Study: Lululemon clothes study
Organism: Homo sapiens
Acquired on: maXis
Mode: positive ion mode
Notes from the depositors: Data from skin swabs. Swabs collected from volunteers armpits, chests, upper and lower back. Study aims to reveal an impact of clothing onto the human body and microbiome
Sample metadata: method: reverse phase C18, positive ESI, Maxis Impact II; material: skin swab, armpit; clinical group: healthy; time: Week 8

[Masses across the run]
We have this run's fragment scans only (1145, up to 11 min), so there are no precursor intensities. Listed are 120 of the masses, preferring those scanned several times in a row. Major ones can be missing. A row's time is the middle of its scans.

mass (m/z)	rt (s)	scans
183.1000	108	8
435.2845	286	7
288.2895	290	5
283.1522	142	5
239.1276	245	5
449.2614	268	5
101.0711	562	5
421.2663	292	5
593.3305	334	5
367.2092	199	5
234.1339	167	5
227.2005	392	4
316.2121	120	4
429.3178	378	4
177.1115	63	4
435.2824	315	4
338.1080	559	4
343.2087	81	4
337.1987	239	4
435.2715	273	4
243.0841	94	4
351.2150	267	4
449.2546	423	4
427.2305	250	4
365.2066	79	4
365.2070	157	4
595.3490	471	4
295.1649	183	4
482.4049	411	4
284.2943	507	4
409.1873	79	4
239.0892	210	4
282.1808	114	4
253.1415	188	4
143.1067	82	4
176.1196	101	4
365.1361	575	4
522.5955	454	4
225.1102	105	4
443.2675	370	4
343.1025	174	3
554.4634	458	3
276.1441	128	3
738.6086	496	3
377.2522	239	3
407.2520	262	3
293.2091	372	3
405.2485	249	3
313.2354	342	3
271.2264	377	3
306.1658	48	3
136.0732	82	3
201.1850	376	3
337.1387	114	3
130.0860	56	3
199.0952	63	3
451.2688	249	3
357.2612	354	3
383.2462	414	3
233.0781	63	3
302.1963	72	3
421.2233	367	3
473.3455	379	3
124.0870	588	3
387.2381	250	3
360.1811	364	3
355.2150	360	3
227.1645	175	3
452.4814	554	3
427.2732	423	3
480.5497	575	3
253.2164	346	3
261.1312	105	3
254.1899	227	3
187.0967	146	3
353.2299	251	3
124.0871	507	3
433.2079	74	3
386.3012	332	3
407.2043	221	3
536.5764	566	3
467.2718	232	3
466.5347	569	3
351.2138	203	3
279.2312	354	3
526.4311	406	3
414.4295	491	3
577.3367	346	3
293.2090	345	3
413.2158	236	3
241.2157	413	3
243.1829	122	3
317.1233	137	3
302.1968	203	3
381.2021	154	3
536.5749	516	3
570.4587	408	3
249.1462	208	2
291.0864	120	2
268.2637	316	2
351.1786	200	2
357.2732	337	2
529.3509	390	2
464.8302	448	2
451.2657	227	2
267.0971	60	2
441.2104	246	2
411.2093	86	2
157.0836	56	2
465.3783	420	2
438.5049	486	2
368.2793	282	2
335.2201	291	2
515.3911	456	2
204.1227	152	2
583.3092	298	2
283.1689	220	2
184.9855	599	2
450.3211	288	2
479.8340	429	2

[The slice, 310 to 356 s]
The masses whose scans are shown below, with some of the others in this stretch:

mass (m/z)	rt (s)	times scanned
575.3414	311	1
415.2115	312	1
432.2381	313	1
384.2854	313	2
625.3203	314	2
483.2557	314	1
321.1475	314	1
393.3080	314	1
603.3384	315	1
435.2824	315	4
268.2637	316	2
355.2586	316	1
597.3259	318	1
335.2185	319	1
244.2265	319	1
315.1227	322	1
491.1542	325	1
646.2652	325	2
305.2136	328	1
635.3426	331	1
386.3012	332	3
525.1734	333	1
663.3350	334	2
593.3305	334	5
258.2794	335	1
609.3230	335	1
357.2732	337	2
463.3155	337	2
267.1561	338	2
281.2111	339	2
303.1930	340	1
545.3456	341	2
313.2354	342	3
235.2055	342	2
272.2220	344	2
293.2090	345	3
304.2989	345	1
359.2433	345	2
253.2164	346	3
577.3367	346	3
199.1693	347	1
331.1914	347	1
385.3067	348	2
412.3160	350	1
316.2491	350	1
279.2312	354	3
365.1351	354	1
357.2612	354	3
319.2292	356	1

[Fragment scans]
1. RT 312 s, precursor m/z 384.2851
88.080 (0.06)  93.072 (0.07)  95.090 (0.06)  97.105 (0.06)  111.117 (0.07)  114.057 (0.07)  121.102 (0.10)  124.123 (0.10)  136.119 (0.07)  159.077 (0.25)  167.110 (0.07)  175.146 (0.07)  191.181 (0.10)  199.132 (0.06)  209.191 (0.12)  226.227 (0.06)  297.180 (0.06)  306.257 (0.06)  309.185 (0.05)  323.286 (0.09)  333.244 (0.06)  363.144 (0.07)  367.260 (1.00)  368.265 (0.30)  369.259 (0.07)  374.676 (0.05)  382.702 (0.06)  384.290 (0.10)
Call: Ion formula probably C20H38N3O4+.
Assigned peaks: 93.072 = C7H9+; 111.117 = C8H15+; 114.057 = C5H8NO2+; 121.102 = C9H13+; 159.077 = C6H11N2O3+; 191.181 = C14H23+; 199.132 = C11H19O3+; 209.191 = C14H25O+; 226.227 = C13H28N3+; 297.180 = C15H25N2O4+ (loss of C5H13N); 306.257 = C18H32N3O+ (loss of C2H6O3); 367.260 = C20H35N2O4+ (loss of NH3); 384.290 = precursor

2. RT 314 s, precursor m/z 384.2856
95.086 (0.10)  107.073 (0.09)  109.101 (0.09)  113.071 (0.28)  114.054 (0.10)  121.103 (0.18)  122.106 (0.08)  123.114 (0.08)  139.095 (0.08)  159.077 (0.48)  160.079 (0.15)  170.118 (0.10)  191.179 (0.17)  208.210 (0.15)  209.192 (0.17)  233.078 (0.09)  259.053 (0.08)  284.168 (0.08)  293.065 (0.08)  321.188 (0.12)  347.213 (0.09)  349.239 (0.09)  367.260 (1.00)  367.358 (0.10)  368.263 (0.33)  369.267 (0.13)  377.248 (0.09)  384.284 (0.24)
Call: A weak lead: FA 14:1 amide of citrulline, C20H37N3O4, [M+H]+.
Assigned peaks: 95.086 = C7H11+; 109.101 = C8H13+; 113.071 = C5H9N2O+; 114.054 = C5H8NO2+; 121.103 = C9H13+; 159.077 = C6H11N2O3+; 170.118 = C9H16NO2+; 191.179 = C14H23+; 209.192 = C14H25O+; 367.260 = C20H35N2O4+ (loss of NH3); 384.284 = precursor

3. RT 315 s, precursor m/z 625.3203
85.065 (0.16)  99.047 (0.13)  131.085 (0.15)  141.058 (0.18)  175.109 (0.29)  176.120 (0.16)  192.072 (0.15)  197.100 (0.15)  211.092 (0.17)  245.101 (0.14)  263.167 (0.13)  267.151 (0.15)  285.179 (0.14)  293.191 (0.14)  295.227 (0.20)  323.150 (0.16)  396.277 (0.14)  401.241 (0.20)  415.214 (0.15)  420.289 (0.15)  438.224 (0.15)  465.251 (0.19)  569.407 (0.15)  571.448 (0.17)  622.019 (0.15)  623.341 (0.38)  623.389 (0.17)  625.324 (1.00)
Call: Ion formula probably C30H50NaO12+. Another ion of the same compound would help confirm this.
Assigned peaks: 85.065 = C5H9O+; 175.109 = C10H16NaO+; 197.100 = C7H17O6+; 211.092 = C9H16NaO4+; 263.167 = C16H23O3+; 401.241 = C17H37O10+; 625.324 = precursor

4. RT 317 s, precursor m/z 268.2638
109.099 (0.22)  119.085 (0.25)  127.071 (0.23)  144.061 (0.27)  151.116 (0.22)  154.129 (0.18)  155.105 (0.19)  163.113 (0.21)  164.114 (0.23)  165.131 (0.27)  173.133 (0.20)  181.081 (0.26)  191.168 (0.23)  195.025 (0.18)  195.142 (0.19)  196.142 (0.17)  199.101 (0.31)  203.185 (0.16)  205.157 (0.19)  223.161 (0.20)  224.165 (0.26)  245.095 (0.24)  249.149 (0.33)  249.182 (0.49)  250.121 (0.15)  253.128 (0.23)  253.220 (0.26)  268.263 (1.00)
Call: Ion formula probably C17H34NO+. A better scan would help confirm this. Some main peaks are unassigned, so the spectrum may be mixed.

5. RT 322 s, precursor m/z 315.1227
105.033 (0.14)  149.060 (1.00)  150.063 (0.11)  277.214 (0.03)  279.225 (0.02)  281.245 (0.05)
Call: [M+H]+ of C18H18O5, probably Diethylene glycol dibenzoate, O=C(OCCOCCOC(=O)c1ccccc1)c1ccccc1. A better scan would help confirm this.
Assigned peaks: 105.033 = C7H5O+ benzoyl; 149.060 = C9H9O2+
Candidates for C18H18O5 [M+H]+, with the chance of each: Diethylene glycol dibenzoate, O=C(OCCOCCOC(=O)c1ccccc1)c1ccccc1: 0.81; none of these: 0.19

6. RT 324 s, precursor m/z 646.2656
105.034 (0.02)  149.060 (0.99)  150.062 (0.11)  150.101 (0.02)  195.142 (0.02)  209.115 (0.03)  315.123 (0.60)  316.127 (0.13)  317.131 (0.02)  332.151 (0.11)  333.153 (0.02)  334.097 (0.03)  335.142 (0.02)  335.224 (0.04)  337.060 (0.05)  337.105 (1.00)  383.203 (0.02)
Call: Elutes with scan 5, and the two masses fit one molecule, C18H18O5, as [M+H]+ there and [2M+NH4]+ here. [2M+NH4]+ of C18H18O5; best candidate, uncertain: Diethylene glycol dibenzoate, O=C(OCCOCCOC(=O)c1ccccc1)c1ccccc1. Another ion of the same compound would help confirm this.
Assigned peaks: 149.060 = C9H9O2+; 315.123 = C18H19O5+; 332.151 = C18H22NO5+

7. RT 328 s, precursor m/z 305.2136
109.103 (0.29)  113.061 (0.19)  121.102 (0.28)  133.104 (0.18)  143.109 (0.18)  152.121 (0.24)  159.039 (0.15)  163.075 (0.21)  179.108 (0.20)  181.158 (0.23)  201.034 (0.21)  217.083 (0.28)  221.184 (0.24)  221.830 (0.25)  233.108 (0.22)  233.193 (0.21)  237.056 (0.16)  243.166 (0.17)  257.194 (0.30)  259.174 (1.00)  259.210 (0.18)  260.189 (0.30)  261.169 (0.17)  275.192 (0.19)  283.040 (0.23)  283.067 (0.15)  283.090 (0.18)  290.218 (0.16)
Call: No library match. Formula candidates: C16H33O3S+ 0.59. Top candidate: [M+H]+ of C16H32O3S. Under C16H33O3S+: fragments: 259.210 C15H31OS+, 259.174 C14H27O2S+, 257.194 C15H29OS+, 181.158 C12H21O+, 179.108 C8H19O2S+, 133.104 C7H17S+, 121.102 C9H13+, 113.061 C6H9O2+, 109.103 C8H13+. Mass differences fit CH2O2 to 259.210, C2H6O to 259.174.

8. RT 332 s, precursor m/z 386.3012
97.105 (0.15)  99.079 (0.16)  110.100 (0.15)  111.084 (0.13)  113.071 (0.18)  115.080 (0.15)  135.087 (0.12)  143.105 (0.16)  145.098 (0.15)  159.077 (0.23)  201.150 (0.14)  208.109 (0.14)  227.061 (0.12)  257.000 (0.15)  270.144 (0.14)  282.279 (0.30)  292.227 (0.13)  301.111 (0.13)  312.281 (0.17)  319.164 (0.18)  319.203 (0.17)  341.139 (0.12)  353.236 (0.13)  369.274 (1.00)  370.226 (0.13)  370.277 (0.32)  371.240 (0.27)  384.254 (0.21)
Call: Ion formula C20H40N3O4+; adduct and structure open. A better scan would help confirm this. Some main peaks are unassigned, so the spectrum may be mixed.

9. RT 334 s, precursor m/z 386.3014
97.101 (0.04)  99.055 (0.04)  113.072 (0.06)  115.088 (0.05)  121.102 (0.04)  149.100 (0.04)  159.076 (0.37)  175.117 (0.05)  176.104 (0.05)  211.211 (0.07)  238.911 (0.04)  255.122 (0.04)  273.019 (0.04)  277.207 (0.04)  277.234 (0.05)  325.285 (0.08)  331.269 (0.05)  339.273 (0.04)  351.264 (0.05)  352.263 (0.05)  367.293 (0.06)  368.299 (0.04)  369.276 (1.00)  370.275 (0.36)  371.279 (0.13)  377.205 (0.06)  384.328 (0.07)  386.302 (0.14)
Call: [M+H]+ of C20H39N3O4; a weak lead is Citrulline-C14:0, CCCCCCCCCCCCCC(=O)NC(CCCNC(N)=O)C(=O)O or something close to it. This structure is predicted, not taken from a compound database. Likely class: Carboxylic acids and derivatives.
Assigned peaks: 113.072 = C5H9N2O+; 115.088 = C5H11N2O+; 159.076 = C6H11N2O3+; 176.104 = C6H14N3O3+; 325.285 = C19H37N2O2+ (loss of CH3NO2); 351.264 = C20H35N2O3+ (loss of H2O + NH3); 352.263 = C19H34N3O3+; 369.276 = C20H37N2O4+ (loss of NH3); 386.302 = precursor

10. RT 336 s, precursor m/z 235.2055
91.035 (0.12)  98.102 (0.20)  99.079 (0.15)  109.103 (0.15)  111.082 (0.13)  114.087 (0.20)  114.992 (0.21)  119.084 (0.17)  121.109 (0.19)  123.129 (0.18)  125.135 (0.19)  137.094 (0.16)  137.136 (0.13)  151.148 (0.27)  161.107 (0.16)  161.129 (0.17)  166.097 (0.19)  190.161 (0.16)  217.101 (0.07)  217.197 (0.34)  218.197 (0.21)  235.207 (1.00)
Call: Ion formula probably C16H27O+. Some main peaks are unassigned, so the spectrum may be mixed.

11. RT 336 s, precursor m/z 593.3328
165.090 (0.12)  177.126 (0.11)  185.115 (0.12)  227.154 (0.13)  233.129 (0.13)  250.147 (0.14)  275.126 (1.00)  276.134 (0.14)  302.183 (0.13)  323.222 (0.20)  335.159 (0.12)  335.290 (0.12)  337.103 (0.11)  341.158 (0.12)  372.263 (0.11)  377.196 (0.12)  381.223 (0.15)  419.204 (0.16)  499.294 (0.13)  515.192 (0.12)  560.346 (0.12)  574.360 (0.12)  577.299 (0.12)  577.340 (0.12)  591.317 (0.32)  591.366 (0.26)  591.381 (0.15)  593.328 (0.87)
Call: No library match. Formula candidates: C33H45N4O6+ 0.10.

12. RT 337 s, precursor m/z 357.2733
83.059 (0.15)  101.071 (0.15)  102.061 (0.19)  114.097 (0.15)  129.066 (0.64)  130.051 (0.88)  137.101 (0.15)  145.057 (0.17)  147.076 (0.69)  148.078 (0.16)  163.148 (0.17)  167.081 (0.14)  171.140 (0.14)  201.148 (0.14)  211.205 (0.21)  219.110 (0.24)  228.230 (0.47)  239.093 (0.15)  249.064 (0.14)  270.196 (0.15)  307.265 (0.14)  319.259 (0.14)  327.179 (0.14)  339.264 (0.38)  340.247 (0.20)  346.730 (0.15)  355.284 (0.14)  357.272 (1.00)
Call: Likely Gln-C14:0, CCCCCCCCCCCCCC(=O)NC(CCC(N)=O)C(=O)O or a close isomer (C19H36N2O4, [M+H]+). Likely class: Carboxylic acids and derivatives.
Assigned peaks: 83.059 = C4H7N2+; 101.071 = C4H9N2O+; 129.066 = C5H9N2O2+; 130.051 = C5H8NO3+; 147.076 = C5H11N2O3+; 163.148 = C12H19+; 167.081 = C8H11N2O2+; 171.140 = C10H19O2+; 201.148 = C11H21O3+; 211.205 = C14H27O+; 228.230 = C14H30NO+; 319.259 = C16H35N2O4+ (loss of C3H2); 339.264 = C19H35N2O3+ (loss of H2O); 340.247 = C19H34NO4+ (loss of NH3); 357.272 = precursor
Candidates for C19H36N2O4 [M+H]+, with the chance of each: Gln-C14:0, CCCCCCCCCCCCCC(=O)NC(CCC(N)=O)C(=O)O: 0.34; none of these: 0.66

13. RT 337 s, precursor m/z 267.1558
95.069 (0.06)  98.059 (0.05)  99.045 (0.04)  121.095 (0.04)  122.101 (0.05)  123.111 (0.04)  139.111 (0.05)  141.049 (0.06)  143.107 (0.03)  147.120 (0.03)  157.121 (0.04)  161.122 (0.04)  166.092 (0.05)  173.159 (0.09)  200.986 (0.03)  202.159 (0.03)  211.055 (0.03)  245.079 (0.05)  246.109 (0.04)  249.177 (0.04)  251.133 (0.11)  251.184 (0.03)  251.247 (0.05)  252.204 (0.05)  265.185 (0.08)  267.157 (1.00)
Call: Ion formula probably C13H24NaO4+. Another ion of the same compound would help confirm this.

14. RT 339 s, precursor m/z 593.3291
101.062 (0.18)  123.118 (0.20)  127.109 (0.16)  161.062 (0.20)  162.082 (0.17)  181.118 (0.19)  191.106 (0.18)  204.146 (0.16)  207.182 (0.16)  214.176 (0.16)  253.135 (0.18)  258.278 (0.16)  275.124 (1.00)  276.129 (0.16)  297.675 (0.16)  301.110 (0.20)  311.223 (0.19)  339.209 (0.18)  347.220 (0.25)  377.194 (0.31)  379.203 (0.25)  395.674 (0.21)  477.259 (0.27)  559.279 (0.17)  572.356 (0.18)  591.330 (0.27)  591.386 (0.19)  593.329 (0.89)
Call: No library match. No confident formula. By mass alone: 123.118 C9H15+.

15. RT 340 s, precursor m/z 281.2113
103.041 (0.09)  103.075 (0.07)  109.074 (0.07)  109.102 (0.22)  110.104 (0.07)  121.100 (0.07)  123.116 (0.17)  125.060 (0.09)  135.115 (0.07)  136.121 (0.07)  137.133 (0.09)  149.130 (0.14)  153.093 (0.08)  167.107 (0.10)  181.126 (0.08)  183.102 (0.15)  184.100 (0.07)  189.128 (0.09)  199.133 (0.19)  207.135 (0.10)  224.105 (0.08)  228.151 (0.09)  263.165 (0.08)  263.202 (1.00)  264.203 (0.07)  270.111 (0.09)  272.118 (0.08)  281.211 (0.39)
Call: Ion formula C17H29O3+; adduct and structure open.
Assigned peaks: 103.041 = C4H7O3+; 103.075 = C5H11O2+; 109.102 = C8H13+; 121.100 = C9H13+; 123.116 = C9H15+; 125.060 = C7H9O2+; 135.115 = C10H15+; 137.133 = C10H17+; 167.107 = C10H15O2+; 183.102 = C10H15O3+ (loss of C7H14); 199.133 = C11H19O3+ (loss of C6H10); 263.202 = C17H27O2+ (loss of H2O); 281.211 = precursor

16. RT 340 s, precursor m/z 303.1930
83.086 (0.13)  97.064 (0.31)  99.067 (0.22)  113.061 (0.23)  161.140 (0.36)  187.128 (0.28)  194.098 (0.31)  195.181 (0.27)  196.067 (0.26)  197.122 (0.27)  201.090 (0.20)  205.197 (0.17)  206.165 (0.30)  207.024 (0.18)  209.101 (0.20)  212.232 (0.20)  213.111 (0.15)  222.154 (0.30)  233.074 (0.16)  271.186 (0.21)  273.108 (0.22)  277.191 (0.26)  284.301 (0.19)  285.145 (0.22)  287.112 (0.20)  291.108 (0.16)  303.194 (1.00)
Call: Ion formula C17H28NaO3+; adduct and structure open. Another ion of the same compound would help confirm this. Some main peaks are unassigned, so the spectrum may be mixed.

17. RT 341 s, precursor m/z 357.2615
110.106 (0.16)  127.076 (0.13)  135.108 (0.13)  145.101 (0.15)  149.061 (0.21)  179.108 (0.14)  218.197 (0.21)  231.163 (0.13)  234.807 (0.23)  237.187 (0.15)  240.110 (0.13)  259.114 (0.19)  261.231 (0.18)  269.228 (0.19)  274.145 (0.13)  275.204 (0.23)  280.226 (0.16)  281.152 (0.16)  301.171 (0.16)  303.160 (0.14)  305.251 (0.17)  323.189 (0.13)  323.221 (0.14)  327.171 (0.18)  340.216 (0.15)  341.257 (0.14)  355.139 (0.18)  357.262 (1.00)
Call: Ion formula probably C18H38NaO5+. Another ion of the same compound would help confirm this. Some main peaks are unassigned, so the spectrum may be mixed.

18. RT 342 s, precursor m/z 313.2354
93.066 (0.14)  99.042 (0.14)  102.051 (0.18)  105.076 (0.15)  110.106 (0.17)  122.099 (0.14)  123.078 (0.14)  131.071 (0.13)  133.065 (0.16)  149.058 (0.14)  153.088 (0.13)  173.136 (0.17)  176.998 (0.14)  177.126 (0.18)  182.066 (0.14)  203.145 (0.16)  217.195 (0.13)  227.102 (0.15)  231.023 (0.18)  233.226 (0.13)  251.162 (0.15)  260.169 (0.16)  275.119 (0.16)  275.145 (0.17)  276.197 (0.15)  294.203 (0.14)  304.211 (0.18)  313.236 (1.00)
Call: Ion formula probably C18H33O4+. A better scan would help confirm this. Some main peaks are unassigned, so the spectrum may be mixed.

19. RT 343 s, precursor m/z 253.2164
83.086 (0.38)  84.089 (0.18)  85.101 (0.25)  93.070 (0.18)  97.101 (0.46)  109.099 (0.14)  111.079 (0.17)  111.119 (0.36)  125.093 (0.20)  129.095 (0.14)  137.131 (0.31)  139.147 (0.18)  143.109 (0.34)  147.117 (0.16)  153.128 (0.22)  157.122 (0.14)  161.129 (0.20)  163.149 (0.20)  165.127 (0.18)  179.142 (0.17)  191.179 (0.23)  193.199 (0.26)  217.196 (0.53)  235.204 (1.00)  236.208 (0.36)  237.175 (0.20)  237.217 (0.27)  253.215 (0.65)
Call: Ion formula C16H29O2+; adduct and structure open.
Assigned peaks: 83.086 = C6H11+; 85.101 = C6H13+; 93.070 = C7H9+; 97.101 = C7H13+; 109.099 = C8H13+; 111.079 = C7H11O+; 111.119 = C8H15+; 137.131 = C10H17+; 139.147 = C10H19+; 143.109 = C8H15O2+; 153.128 = C10H17O+; 157.122 = C9H17O2+ (loss of C7H12); 163.149 = C12H19+ (loss of C4H10O2); 165.127 = C11H17O+ (loss of C5H12O); 179.142 = C12H19O+ (loss of C4H10O); 191.179 = C14H23+ (loss of C2H6O2); 217.196 = C16H25+ (loss of 2 H2O); 235.204 = C16H27O+ (loss of H2O); 253.215 = precursor

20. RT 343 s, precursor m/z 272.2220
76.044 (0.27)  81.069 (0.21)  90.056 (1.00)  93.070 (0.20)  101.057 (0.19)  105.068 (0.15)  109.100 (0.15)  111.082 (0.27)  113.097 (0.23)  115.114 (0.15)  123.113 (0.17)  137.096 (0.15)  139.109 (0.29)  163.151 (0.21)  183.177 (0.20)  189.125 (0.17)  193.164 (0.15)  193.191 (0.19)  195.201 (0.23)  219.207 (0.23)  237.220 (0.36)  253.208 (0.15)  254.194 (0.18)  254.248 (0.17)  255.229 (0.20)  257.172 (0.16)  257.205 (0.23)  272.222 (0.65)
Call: Ion formula probably C15H30NO3+.

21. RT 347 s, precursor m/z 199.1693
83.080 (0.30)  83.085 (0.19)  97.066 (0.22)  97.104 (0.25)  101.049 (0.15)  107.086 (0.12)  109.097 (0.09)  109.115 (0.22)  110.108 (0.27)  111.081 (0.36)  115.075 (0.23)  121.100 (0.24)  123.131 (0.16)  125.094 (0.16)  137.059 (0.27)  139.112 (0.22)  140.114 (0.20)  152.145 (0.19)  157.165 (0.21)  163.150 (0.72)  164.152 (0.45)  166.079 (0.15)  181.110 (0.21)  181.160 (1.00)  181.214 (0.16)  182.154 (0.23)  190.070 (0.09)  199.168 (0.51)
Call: C12H23O2+; most likely C12H22O2 as [M+H]+. No structure assigned.

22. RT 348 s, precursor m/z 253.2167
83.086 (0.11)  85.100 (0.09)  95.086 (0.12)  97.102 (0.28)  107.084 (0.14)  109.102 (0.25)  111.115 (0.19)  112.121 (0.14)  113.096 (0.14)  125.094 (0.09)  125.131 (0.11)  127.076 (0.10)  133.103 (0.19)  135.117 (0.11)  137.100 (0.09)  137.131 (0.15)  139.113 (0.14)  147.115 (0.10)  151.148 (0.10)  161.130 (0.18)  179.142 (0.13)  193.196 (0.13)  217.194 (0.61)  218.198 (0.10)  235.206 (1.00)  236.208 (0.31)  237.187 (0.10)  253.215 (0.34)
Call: Ion formula C16H29O2+; adduct and structure open.
Assigned peaks: 83.086 = C6H11+; 85.100 = C6H13+; 95.086 = C7H11+; 97.102 = C7H13+; 107.084 = C8H11+; 109.102 = C8H13+; 111.115 = C8H15+; 113.096 = C7H13O+; 127.076 = C7H11O2+; 133.103 = C10H13+; 135.117 = C10H15+; 137.131 = C10H17+; 139.113 = C9H15O+; 151.148 = C11H19+; 179.142 = C12H19O+ (loss of C4H10O); 193.196 = C14H25+ (loss of C2H4O2); 217.194 = C16H25+ (loss of 2 H2O); 235.206 = C16H27O+ (loss of H2O); 237.187 = C15H25O2+ (loss of CH4); 253.215 = precursor

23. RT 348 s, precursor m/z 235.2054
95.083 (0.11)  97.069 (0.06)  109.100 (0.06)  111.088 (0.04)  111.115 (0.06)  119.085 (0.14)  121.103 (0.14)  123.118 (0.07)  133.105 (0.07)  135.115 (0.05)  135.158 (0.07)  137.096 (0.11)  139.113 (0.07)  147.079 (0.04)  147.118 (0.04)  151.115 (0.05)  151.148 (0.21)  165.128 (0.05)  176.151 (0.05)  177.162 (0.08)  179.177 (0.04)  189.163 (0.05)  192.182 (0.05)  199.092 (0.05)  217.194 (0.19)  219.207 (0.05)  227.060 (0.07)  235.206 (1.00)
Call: Ion formula C16H27O+; adduct and structure open.
Assigned peaks: 109.100 = C8H13+; 111.115 = C8H15+; 119.085 = C9H11+; 121.103 = C9H13+; 123.118 = C9H15+; 137.096 = C9H13O+ (loss of C7H14); 139.113 = C9H15O+ (loss of C7H12); 147.118 = C11H15+ (loss of C5H12O); 151.148 = C11H19+ (loss of C5H8O); 165.128 = C11H17O+ (loss of C5H10); 177.162 = C13H21+ (loss of C3H6O); 179.177 = C13H23+ (loss of C3H4O); 189.163 = C14H21+ (loss of C2H6O); 217.194 = C16H25+ (loss of H2O); 235.206 = precursor

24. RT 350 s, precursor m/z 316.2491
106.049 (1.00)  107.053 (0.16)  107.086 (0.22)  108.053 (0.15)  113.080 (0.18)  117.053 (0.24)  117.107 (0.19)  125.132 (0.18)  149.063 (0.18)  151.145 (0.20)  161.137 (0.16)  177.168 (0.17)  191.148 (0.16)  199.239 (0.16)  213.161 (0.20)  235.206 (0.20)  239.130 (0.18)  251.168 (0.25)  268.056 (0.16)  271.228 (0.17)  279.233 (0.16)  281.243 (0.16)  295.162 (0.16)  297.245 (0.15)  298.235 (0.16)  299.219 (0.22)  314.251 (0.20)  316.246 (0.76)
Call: Ion formula probably C17H34NO4+.

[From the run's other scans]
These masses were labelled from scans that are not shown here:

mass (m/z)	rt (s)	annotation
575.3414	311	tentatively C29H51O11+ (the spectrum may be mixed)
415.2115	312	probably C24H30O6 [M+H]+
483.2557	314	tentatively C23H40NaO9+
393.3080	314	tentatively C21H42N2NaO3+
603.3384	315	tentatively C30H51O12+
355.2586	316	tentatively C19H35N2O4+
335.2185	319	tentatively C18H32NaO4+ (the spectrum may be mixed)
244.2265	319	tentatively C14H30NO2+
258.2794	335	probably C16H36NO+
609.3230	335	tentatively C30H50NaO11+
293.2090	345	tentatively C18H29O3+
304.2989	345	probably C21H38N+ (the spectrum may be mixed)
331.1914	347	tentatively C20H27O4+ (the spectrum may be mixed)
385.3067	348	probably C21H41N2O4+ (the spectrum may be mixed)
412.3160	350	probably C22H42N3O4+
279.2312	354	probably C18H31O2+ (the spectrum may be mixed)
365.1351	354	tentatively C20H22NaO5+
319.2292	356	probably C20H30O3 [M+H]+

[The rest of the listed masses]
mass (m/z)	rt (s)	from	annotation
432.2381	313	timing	probably [M+NH4]+ of the molecule that gives 415.2115 (C24H30O6)
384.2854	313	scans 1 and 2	tentatively FA 14:1 amide of citrulline, C20H37N3O4 [M+H]+
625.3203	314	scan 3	tentatively C30H50NaO12+
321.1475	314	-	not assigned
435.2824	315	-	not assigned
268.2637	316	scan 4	tentatively C17H34NO+ (the spectrum may be mixed)
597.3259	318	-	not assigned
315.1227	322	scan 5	likely Diethylene glycol dibenzoate, C18H18O5 [M+H]+, usually a lab contaminant
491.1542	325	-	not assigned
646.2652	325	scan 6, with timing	probably [2M+NH4]+ of the molecule that gives 315.1227 (likely Diethylene glycol dibenzoate), usually a lab contaminant
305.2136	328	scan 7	not assigned
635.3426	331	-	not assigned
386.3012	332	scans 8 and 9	tentatively Citrulline-C14:0 or an isomer, C20H39N3O4 [M+H]+
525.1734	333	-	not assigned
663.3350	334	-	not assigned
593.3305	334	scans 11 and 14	not assigned
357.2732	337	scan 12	likely Gln-C14:0 or an isomer, C19H36N2O4 [M+H]+
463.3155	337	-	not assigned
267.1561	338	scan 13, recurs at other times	tentatively C13H24NaO4+ (perhaps background, or a peak's tail)
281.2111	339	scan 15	C17H29O3+
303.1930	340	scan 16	probably C17H28NaO3+ (the spectrum may be mixed)
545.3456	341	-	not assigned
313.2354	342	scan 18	tentatively C18H33O4+ (the spectrum may be mixed)
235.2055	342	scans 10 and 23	tentatively C16H27O+ (the spectrum may be mixed)
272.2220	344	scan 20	tentatively C15H30NO3+
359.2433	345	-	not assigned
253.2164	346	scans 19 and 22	C16H29O2+
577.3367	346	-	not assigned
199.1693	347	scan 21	probably C12H22O2 [M+H]+
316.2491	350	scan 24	tentatively C17H34NO4+
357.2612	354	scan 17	tentatively C18H38NaO5+ (the spectrum may be mixed)

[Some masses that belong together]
- At 312 s, 2 masses probably come from one molecule, C24H30O6: 415.2115 [M+H]+ and 432.2381 [M+NH4]+.
- At 322 s, 2 masses probably come from one molecule, likely Diethylene glycol dibenzoate (C18H18O5), usually a lab contaminant: 315.1227 [M+H]+ and 646.2652 [2M+NH4]+.